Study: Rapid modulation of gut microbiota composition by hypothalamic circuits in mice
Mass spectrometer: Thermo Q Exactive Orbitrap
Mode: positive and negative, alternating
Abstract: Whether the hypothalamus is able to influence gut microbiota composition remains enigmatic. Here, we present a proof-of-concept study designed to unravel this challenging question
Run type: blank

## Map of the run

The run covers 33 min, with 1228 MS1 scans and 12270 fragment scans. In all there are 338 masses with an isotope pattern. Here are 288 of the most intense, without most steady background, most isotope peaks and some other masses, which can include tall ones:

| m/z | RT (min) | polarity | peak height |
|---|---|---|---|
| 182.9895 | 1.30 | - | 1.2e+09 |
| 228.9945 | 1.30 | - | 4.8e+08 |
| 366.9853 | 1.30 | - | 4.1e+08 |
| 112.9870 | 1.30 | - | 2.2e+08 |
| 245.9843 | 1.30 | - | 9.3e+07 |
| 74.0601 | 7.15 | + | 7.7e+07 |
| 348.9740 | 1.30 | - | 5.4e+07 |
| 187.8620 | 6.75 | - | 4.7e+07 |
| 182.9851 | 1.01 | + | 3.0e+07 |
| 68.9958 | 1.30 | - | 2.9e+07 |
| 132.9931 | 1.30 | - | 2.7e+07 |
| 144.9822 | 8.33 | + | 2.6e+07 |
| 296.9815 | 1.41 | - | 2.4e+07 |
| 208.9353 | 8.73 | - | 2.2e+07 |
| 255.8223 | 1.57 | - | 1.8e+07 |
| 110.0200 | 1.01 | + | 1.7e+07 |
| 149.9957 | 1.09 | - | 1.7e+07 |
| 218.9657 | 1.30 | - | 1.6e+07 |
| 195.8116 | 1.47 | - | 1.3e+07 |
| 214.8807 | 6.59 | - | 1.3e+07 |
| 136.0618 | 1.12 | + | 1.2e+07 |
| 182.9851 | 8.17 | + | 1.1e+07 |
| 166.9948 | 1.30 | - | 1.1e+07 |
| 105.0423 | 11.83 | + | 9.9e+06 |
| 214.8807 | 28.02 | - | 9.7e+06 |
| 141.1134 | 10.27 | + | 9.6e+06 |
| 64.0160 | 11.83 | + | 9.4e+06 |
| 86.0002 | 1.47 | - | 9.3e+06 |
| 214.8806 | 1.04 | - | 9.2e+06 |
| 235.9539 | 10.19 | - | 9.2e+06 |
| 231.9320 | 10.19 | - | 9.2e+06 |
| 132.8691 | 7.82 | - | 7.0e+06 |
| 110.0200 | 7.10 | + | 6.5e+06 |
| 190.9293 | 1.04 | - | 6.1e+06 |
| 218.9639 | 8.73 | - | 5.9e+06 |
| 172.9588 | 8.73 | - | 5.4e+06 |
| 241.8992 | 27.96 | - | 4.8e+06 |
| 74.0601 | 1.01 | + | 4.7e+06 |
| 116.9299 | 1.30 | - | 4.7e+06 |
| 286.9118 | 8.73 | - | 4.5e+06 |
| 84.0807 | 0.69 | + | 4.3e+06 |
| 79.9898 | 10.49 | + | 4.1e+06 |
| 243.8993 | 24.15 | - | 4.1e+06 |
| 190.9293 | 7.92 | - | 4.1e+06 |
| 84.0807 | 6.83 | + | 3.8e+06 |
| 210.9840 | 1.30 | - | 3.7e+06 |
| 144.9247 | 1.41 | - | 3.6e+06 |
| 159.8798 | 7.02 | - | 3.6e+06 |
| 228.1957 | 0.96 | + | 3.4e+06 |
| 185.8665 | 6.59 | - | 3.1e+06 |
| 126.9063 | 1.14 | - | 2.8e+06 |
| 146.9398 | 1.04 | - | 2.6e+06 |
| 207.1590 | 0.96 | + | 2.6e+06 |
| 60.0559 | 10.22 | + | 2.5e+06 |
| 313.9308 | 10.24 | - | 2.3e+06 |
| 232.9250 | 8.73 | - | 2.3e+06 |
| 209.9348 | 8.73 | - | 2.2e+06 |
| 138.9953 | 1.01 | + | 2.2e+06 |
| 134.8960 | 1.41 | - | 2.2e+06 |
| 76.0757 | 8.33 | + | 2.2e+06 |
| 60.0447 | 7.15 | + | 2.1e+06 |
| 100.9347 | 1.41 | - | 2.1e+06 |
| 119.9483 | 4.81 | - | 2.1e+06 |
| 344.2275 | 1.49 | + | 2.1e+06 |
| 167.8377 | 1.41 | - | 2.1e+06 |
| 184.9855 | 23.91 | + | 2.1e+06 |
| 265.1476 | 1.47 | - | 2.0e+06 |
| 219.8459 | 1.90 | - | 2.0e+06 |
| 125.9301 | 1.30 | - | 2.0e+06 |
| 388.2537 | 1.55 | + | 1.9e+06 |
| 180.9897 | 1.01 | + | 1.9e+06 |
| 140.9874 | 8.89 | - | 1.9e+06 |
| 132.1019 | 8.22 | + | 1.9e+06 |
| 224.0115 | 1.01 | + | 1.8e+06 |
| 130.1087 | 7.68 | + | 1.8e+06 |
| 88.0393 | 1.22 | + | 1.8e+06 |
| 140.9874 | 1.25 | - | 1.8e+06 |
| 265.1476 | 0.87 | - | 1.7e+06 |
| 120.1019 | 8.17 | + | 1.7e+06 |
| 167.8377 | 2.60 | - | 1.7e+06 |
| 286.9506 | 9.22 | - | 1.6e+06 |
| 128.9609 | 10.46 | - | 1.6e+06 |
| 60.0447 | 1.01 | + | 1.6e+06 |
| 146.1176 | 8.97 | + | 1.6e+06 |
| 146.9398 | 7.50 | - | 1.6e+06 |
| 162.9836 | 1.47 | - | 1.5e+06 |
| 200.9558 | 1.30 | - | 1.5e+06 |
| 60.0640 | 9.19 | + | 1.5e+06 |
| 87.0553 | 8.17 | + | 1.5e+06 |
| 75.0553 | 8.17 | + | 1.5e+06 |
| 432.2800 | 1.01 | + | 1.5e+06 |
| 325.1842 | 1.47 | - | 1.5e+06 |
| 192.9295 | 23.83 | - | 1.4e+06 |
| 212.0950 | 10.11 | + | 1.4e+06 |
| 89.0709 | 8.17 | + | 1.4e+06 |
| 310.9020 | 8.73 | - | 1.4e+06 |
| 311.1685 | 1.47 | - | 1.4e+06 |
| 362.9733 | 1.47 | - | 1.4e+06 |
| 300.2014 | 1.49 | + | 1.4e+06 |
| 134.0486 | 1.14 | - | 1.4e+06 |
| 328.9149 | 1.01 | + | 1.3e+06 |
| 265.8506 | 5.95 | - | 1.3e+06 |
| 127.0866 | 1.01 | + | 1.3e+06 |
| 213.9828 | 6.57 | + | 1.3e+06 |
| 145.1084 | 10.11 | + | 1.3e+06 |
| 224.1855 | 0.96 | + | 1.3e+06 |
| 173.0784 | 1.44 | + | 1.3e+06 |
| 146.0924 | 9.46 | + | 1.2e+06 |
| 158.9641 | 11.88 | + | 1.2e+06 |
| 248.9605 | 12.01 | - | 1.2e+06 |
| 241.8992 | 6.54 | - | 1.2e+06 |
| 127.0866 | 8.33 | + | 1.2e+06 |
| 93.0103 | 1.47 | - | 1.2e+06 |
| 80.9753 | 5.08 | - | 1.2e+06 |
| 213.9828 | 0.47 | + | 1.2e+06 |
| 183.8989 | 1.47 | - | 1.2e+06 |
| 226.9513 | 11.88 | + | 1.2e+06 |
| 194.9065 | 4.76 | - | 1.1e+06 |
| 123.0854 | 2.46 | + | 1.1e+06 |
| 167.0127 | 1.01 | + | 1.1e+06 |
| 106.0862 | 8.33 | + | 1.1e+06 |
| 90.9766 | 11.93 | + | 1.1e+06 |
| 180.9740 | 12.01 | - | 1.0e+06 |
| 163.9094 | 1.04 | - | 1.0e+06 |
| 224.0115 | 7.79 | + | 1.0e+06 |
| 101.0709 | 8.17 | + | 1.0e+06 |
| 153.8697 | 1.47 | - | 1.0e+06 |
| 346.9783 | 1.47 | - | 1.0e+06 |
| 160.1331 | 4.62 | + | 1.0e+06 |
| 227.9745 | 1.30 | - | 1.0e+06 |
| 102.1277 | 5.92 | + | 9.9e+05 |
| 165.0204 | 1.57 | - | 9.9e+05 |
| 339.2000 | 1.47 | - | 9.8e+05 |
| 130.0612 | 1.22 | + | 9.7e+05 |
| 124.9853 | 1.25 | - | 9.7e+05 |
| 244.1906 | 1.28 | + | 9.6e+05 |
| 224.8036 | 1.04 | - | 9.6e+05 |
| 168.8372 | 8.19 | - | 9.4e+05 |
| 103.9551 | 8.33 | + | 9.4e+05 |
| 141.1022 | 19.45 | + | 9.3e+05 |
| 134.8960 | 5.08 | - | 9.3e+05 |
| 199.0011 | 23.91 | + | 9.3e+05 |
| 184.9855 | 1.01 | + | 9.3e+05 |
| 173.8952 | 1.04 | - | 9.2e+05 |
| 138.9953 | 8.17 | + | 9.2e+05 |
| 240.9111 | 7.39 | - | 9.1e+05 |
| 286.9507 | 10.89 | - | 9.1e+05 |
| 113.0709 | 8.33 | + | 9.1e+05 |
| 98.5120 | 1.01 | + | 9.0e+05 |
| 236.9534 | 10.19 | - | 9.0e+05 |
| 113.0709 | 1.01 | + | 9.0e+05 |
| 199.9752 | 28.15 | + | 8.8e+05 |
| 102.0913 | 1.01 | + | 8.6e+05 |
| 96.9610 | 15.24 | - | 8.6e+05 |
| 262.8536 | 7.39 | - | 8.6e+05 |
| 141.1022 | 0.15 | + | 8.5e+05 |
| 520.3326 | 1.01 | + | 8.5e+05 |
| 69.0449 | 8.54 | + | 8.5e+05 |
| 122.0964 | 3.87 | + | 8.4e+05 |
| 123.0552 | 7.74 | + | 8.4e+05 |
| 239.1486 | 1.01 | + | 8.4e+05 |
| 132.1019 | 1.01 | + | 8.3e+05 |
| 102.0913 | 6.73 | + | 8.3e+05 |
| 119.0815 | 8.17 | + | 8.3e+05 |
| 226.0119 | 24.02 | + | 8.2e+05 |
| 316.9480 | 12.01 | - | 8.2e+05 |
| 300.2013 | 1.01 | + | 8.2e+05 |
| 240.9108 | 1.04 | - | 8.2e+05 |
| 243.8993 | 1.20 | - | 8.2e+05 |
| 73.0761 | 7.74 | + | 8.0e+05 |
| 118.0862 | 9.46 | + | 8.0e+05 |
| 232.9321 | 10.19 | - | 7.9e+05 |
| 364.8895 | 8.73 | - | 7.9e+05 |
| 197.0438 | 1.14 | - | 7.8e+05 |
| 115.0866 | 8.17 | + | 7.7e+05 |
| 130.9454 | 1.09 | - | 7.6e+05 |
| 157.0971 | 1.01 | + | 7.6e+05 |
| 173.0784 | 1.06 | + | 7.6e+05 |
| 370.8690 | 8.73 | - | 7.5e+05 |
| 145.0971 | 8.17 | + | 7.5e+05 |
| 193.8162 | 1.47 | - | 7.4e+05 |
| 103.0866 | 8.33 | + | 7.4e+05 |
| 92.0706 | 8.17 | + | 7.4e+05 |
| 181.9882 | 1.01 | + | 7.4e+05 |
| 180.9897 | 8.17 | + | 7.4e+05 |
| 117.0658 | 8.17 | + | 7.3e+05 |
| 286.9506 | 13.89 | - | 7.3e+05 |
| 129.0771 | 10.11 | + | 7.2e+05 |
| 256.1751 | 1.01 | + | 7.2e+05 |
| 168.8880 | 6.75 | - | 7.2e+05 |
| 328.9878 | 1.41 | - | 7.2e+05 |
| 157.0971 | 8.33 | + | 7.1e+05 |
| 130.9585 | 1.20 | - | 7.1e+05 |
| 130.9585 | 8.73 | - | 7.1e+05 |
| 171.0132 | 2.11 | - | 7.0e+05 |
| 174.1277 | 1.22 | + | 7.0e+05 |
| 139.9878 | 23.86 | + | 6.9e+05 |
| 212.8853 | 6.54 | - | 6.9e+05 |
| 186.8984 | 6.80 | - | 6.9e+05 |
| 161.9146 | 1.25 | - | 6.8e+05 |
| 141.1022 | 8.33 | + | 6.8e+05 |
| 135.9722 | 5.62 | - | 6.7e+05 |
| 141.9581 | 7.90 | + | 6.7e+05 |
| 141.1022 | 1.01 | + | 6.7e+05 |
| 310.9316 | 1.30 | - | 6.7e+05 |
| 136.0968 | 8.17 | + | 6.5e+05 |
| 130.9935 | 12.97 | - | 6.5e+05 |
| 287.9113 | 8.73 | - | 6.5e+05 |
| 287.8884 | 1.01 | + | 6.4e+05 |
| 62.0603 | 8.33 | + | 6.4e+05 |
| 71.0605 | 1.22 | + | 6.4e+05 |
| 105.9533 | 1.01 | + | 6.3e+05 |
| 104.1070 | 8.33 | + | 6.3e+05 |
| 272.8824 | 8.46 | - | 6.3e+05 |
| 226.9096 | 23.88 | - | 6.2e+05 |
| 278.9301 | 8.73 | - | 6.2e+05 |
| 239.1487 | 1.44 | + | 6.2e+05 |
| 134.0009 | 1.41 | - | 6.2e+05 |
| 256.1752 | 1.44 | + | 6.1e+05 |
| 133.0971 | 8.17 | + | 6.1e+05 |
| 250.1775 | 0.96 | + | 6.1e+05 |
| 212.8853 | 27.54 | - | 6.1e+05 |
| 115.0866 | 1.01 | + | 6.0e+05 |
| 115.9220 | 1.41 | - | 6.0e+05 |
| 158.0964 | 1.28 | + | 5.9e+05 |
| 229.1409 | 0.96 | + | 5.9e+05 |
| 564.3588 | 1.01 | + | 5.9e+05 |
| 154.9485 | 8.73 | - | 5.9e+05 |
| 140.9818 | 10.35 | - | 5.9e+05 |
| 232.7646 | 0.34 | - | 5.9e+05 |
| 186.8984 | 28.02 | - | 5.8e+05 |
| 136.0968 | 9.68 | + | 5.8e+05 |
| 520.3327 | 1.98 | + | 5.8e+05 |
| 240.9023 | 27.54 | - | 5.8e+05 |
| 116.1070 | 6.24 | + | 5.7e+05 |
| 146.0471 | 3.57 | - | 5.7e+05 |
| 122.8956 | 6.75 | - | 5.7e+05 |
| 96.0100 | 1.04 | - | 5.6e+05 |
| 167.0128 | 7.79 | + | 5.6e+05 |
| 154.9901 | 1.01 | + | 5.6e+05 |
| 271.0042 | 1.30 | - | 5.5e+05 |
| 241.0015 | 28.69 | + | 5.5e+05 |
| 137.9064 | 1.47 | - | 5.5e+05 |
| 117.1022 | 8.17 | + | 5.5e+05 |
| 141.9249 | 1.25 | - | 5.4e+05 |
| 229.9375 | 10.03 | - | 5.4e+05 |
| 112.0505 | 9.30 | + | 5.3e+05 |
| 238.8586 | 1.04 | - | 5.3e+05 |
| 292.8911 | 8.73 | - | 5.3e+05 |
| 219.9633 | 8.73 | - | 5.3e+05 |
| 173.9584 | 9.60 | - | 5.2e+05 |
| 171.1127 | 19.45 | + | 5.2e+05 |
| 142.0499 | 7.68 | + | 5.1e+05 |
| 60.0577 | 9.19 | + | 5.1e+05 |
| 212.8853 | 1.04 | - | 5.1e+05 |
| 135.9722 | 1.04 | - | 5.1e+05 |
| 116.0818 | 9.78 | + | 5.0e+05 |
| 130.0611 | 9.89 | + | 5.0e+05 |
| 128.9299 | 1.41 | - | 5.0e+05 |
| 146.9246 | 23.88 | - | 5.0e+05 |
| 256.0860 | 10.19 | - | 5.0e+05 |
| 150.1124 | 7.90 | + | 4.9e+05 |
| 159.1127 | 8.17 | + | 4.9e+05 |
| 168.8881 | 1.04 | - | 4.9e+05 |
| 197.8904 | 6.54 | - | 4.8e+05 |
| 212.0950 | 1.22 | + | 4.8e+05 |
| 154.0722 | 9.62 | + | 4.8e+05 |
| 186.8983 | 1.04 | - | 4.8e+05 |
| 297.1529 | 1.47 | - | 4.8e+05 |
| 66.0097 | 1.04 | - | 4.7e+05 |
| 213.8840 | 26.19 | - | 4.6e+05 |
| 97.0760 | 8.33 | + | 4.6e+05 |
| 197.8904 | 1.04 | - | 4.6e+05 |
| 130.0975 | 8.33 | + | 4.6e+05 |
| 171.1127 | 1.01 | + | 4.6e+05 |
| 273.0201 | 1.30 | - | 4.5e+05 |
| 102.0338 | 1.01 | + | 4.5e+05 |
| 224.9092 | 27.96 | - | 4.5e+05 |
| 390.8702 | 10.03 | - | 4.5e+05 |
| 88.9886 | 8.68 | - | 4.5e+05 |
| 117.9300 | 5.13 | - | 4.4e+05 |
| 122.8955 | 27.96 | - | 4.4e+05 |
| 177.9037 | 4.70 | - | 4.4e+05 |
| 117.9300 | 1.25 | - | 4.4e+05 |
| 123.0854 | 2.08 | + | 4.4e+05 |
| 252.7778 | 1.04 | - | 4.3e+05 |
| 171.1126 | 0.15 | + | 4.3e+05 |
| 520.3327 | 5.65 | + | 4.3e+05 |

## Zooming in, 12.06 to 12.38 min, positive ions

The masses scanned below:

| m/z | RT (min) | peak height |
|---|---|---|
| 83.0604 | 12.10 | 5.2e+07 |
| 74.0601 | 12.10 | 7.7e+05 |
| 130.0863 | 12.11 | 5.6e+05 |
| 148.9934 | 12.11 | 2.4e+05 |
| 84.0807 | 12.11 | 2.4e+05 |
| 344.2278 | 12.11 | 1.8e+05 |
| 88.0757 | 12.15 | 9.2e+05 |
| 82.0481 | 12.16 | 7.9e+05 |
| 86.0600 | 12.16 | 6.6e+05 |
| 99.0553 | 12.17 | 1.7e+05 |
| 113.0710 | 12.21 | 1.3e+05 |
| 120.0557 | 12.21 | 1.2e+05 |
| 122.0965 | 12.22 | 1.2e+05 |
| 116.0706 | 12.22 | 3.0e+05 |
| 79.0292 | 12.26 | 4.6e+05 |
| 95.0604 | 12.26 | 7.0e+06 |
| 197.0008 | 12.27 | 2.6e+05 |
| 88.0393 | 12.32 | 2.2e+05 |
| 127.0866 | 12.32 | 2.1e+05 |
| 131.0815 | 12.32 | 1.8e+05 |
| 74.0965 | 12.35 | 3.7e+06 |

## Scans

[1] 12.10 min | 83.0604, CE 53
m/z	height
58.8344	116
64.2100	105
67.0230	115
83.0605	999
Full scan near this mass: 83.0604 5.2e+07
Ion formula C4H7N2+; adduct and structure open. A better scan would help confirm this.

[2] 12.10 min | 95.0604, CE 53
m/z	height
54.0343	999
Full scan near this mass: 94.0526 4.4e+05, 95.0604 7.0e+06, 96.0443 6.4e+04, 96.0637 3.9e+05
Ion formula C5H7N2+; adduct and structure open. Estimated probability 1.00.
Peak assignments: 54.0343: C3H4N+ (loss of C2H3N)

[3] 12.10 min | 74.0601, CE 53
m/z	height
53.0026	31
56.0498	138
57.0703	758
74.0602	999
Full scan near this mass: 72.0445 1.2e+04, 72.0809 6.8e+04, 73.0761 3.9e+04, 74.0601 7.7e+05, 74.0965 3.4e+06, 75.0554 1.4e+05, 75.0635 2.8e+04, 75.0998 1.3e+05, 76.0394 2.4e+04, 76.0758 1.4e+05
C3H8NO+; most likely C3H7NO as [M+H]+. No structure assigned. The spectrum may be mixed.

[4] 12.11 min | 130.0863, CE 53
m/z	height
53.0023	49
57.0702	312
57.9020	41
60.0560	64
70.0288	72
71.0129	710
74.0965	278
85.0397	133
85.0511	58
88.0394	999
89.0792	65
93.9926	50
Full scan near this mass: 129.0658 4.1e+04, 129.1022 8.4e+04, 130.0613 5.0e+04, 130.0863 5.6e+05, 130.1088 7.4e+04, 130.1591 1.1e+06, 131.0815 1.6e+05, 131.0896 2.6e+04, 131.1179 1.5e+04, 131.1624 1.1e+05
C6H12NO2+; most likely C6H11NO2 as [M+H]+. No structure assigned. Estimated probability 0.93.
Chance of each structure for C6H11NO2 [M+H]+: 0.09 CC(C)NC(=O)C=CO (in silico); 0.03 3-propoxyprop-2-enamide, CCCOC=CC(N)=O; 0.03 3-hydroxy-N-propylprop-2-enamide, CCCNC(=O)C=CO; 0.85 something else
Peak assignments: 53.0023: C3HO+; 57.0702: C4H9+ (loss of C2H3NO2); 70.0288: C3H4NO+ (loss of C3H8O); 71.0129: C3H3O2+ (loss of C3H9N); 74.0965: C4H12N+ (loss of C2O2); 88.0394: C3H6NO2+ (loss of C3H6)

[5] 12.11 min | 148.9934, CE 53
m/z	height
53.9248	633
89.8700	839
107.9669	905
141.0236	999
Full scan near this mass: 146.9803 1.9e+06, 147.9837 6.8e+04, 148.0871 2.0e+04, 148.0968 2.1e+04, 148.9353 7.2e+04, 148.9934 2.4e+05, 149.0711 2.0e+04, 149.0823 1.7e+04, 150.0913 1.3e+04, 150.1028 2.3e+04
Likely inorganic or metal-containing ion. Estimated probability 0.65.

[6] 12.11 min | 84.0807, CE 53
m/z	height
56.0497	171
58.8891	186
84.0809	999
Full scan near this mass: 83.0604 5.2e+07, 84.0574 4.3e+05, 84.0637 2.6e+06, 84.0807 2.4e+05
Ion formula C5H10N+; adduct and structure open. May be an in-source fragment. The spectrum may be mixed.

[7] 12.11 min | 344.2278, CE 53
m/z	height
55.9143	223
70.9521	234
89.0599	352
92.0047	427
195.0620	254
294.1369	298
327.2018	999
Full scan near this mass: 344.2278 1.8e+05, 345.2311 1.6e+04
Tentative composition C14H34NO8+. This spectrum alone may not be enough to confirm it. Much of the strong signal is not assigned to this ion.

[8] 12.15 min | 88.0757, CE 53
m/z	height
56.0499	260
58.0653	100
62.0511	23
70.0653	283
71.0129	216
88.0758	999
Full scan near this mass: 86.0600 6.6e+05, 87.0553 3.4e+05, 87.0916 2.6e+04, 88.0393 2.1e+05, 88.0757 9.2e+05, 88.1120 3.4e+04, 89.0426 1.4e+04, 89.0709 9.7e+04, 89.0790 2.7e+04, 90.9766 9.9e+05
C4H10NO+; most likely C4H9NO as [M+H]+. No structure assigned. A better scan would help confirm this. Estimated probability 0.89.
Chance of each structure for C4H9NO [M+H]+: 0.27 2-(1-Aziridinyl)ethanol, OCCN1CC1; 0.08 Morpholine, C1COCCN1; 0.08 N-butan-2-ylidenehydroxylamine, CCC(C)=NO; 0.07 butanal oxime, CCCC=NO; 0.50 something else
Peak assignments: 56.0499: C3H6N+ (loss of CH4O); 58.0653: C3H8N+ (loss of CH2O); 70.0653: C4H8N+ (loss of H2O); 88.0758: C4H10NO+ (precursor)

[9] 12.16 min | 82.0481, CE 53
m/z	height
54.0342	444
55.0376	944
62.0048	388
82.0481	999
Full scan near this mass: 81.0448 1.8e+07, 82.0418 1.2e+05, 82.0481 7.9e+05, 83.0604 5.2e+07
Ion formula C4H5N2+; adduct and structure open. What was isolated is the M+1 isotope of that ion.

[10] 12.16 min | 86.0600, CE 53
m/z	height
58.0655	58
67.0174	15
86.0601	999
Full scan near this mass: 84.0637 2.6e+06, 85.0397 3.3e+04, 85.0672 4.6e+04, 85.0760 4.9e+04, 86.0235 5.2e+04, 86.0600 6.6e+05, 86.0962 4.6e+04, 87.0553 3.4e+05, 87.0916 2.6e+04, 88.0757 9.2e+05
Ion formula C4H8NO+; adduct and structure open. This ion alone may not settle the call. Estimated probability 0.98.
Peak assignments: 58.0655: C3H8N+ (loss of CO); 86.0601: C4H8NO+ (precursor)

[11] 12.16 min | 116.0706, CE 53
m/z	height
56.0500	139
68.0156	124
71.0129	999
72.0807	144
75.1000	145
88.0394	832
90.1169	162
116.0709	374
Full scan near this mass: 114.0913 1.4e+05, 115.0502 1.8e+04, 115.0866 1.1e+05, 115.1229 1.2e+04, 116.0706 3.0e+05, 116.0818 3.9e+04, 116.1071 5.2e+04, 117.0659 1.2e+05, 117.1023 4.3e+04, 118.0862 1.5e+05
C5H10NO2+; most likely C5H9NO2 as [M+H]+. No structure assigned. Estimated probability 0.89.
Peak assignments: 56.0500: C3H6N+ (loss of C2H4O2); 71.0129: C3H3O2+ (loss of C2H7N); 72.0807: C4H10N+ (loss of CO2); 88.0394: C3H6NO2+ (loss of C2H4); 116.0709: C5H10NO2+ (precursor)

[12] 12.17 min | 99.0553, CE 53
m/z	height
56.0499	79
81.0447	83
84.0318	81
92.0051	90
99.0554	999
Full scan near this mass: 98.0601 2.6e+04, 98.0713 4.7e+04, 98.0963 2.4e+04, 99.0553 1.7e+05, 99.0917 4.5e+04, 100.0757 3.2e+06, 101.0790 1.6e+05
Ion formula C4H7N2O+; adduct and structure open. Estimated probability 0.97.
Chance of each structure for C4H6N2O [M+H]+: 0.10 1H-imidazol-5-ylmethanol, OCc1cnc[nH]1; 0.90 something else
Peak assignments: 56.0499: C3H6N+ (loss of HNCO); 81.0447: C4H5N2+ (loss of H2O); 99.0554: C4H7N2O+ (precursor)

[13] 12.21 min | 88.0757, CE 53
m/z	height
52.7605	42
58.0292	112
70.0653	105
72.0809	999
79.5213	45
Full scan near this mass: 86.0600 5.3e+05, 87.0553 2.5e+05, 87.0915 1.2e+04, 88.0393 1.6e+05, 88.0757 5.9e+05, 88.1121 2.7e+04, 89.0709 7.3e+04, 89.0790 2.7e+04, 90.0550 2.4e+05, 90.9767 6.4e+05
C4H10NO+; most likely C4H9NO as [M+H]+. No structure assigned.

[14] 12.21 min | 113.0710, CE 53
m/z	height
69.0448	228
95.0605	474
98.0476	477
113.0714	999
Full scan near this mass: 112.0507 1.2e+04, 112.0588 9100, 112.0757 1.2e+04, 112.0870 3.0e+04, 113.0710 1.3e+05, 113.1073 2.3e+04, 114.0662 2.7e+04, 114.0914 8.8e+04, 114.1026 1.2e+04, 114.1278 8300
Ion formula C5H9N2O+; adduct and structure open. Estimated probability 0.99.
Peak assignments: 69.0448: C3H5N2+ (loss of C2H4O); 95.0605: C5H7N2+ (loss of H2O); 113.0714: C5H9N2O+ (precursor)

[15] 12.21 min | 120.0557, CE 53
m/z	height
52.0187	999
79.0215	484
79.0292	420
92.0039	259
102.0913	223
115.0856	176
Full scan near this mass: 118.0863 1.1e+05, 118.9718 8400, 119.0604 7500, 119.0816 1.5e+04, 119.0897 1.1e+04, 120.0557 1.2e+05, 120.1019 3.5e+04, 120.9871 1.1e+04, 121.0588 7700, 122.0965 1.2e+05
Ion formula C6H6N3+; adduct and structure open. Estimated probability 0.98.
Peak assignments: 52.0187: C3H2N+ (loss of C3H4N2); 79.0292: C4H3N2+ (loss of C2H3N)

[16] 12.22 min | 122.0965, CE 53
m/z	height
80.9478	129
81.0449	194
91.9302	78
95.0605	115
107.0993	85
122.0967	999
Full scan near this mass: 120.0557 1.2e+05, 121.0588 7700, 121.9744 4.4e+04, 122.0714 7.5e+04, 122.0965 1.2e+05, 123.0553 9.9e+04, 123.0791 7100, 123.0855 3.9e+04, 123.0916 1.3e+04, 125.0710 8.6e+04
Ion formula C8H12N+; adduct and structure open. A better scan would help confirm this. The spectrum may be mixed.

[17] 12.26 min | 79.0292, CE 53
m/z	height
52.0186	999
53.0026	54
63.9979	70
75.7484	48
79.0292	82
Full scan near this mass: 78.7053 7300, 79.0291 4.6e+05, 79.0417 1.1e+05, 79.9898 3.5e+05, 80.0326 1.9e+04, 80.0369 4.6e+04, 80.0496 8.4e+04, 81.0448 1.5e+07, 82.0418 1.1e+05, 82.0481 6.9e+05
C4H3N2+; most likely C4H2N2 as [M+H]+. No structure assigned. A better scan would help confirm this. Estimated probability 0.78.
Peak assignments: 52.0186: C3H2N+ (loss of HCN); 79.0292: C4H3N2+ (precursor)

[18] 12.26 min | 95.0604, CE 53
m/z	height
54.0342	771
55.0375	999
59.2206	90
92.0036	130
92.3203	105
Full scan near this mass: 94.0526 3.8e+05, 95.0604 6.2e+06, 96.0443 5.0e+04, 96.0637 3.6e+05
Ion formula C5H7N2+; adduct and structure open. Much of the strong signal is not assigned to this ion.

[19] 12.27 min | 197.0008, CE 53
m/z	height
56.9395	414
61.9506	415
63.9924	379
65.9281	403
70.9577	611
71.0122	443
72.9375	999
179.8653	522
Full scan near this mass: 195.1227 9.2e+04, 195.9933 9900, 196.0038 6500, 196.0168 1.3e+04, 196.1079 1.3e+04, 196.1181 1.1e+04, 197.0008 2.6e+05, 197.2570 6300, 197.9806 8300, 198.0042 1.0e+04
Likely inorganic or metal-containing ion. Estimated probability 0.65.

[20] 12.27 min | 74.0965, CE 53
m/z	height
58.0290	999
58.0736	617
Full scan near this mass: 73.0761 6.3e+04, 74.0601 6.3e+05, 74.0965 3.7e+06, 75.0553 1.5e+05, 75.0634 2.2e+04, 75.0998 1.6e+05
Tentative composition C4H12N+. Much of the strong signal is not assigned to this ion.

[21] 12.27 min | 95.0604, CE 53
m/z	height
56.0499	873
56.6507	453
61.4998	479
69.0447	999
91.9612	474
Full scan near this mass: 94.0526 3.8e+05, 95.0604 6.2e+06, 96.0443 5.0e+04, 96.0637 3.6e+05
C5H7N2+; most likely C5H6N2 as [M+H]+. No structure assigned. Estimated probability 0.73.
Chance of each structure for C5H6N2 [M+H]+: 0.30 2-methylpyrazine, Cc1cnccn1; 0.03 N-[(E)-azirin-2-ylidenemethyl]ethanimine, CC=NC=C1C=N1; 0.67 something else
Peak assignments: 56.0499: C3H6N+ (loss of C2HN); 69.0447: C3H5N2+ (loss of C2H2)

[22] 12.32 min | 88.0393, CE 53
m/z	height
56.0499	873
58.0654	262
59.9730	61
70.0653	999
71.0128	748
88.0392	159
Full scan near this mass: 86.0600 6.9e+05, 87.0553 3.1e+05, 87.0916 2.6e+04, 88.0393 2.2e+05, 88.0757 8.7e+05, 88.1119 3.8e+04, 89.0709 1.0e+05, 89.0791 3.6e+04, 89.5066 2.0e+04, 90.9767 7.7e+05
Ion formula C3H6NO2+; adduct and structure open. The spectrum may be mixed.

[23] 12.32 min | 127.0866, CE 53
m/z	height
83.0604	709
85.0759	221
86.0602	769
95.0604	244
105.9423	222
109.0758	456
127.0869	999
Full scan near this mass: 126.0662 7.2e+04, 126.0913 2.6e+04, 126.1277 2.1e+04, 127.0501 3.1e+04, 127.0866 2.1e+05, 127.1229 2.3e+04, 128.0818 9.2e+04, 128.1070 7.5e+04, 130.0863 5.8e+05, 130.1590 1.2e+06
Ion formula C6H11N2O+; adduct and structure open. Estimated probability 1.00.
Peak assignments: 83.0604: C4H7N2+ (loss of C2H4O); 85.0759: C4H9N2+ (loss of C2H2O); 86.0602: C4H8NO+ (loss of C2H3N); 95.0604: C5H7N2+ (loss of CH4O); 109.0758: C6H9N2+ (loss of H2O); 127.0869: C6H11N2O+ (precursor)

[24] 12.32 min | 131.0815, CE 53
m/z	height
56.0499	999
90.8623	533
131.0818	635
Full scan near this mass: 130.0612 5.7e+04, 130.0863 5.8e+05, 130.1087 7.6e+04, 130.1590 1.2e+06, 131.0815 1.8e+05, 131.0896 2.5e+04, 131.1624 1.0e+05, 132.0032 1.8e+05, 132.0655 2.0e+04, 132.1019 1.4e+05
Ion formula C5H11N2O2+; adduct and structure open. This ion alone may not settle the call. Estimated probability 0.93.
Peak assignments: 56.0499: C3H6N+ (loss of C2H5NO2); 131.0818: C5H11N2O2+ (precursor)

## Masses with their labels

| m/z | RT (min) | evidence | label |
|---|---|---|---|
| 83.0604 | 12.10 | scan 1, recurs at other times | probably C4H7N2+ (perhaps background, or a peak's tail) |
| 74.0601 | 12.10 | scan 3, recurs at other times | probably C3H7NO [M+H]+ (the spectrum may be mixed) (perhaps background, or a peak's tail) |
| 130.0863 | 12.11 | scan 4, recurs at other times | probably C6H11NO2 [M+H]+ (perhaps background, or a peak's tail) |
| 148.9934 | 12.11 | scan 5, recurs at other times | probably an inorganic or metal-containing ion (perhaps background, or a peak's tail) |
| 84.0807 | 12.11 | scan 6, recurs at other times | probably C5H10N+ (the spectrum may be mixed) (perhaps background, or a peak's tail) |
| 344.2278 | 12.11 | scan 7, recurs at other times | tentatively C14H34NO8+ (the spectrum may be mixed) (perhaps background, or a peak's tail) |
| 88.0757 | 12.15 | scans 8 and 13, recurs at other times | probably C4H9NO [M+H]+ (perhaps background, or a peak's tail) |
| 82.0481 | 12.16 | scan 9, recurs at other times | perhaps an isotope peak of C4H5N2+ (perhaps background, or a peak's tail) |
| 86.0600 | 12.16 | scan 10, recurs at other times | probably C4H8NO+ (perhaps background, or a peak's tail) |
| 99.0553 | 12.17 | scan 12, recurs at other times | C4H7N2O+ (perhaps background, or a peak's tail) |
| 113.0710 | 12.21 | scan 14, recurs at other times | C5H9N2O+ (perhaps background, or a peak's tail) |
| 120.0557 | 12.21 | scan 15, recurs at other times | C6H6N3+ (perhaps background, or a peak's tail) |
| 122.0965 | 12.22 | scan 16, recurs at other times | probably C8H12N+ (the spectrum may be mixed) (perhaps background, or a peak's tail) |
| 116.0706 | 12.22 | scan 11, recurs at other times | probably C5H9NO2 [M+H]+ (perhaps background, or a peak's tail) |
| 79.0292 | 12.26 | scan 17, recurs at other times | probably C4H2N2 [M+H]+ (perhaps background, or a peak's tail) |
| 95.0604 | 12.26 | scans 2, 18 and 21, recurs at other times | probably C5H6N2 [M+H]+ (perhaps background, or a peak's tail) |
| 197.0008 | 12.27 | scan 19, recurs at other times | probably an inorganic or metal-containing ion (perhaps background, or a peak's tail) |
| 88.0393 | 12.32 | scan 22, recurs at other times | probably C3H6NO2+ (the spectrum may be mixed) (perhaps background, or a peak's tail) |
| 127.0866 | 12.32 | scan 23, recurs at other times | C6H11N2O+ (perhaps background, or a peak's tail) |
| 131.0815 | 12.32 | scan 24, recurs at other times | probably C5H11N2O2+ (perhaps background, or a peak's tail) |
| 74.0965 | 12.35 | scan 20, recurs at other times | tentatively C4H12N+ (the spectrum may be mixed) (perhaps background, or a peak's tail) |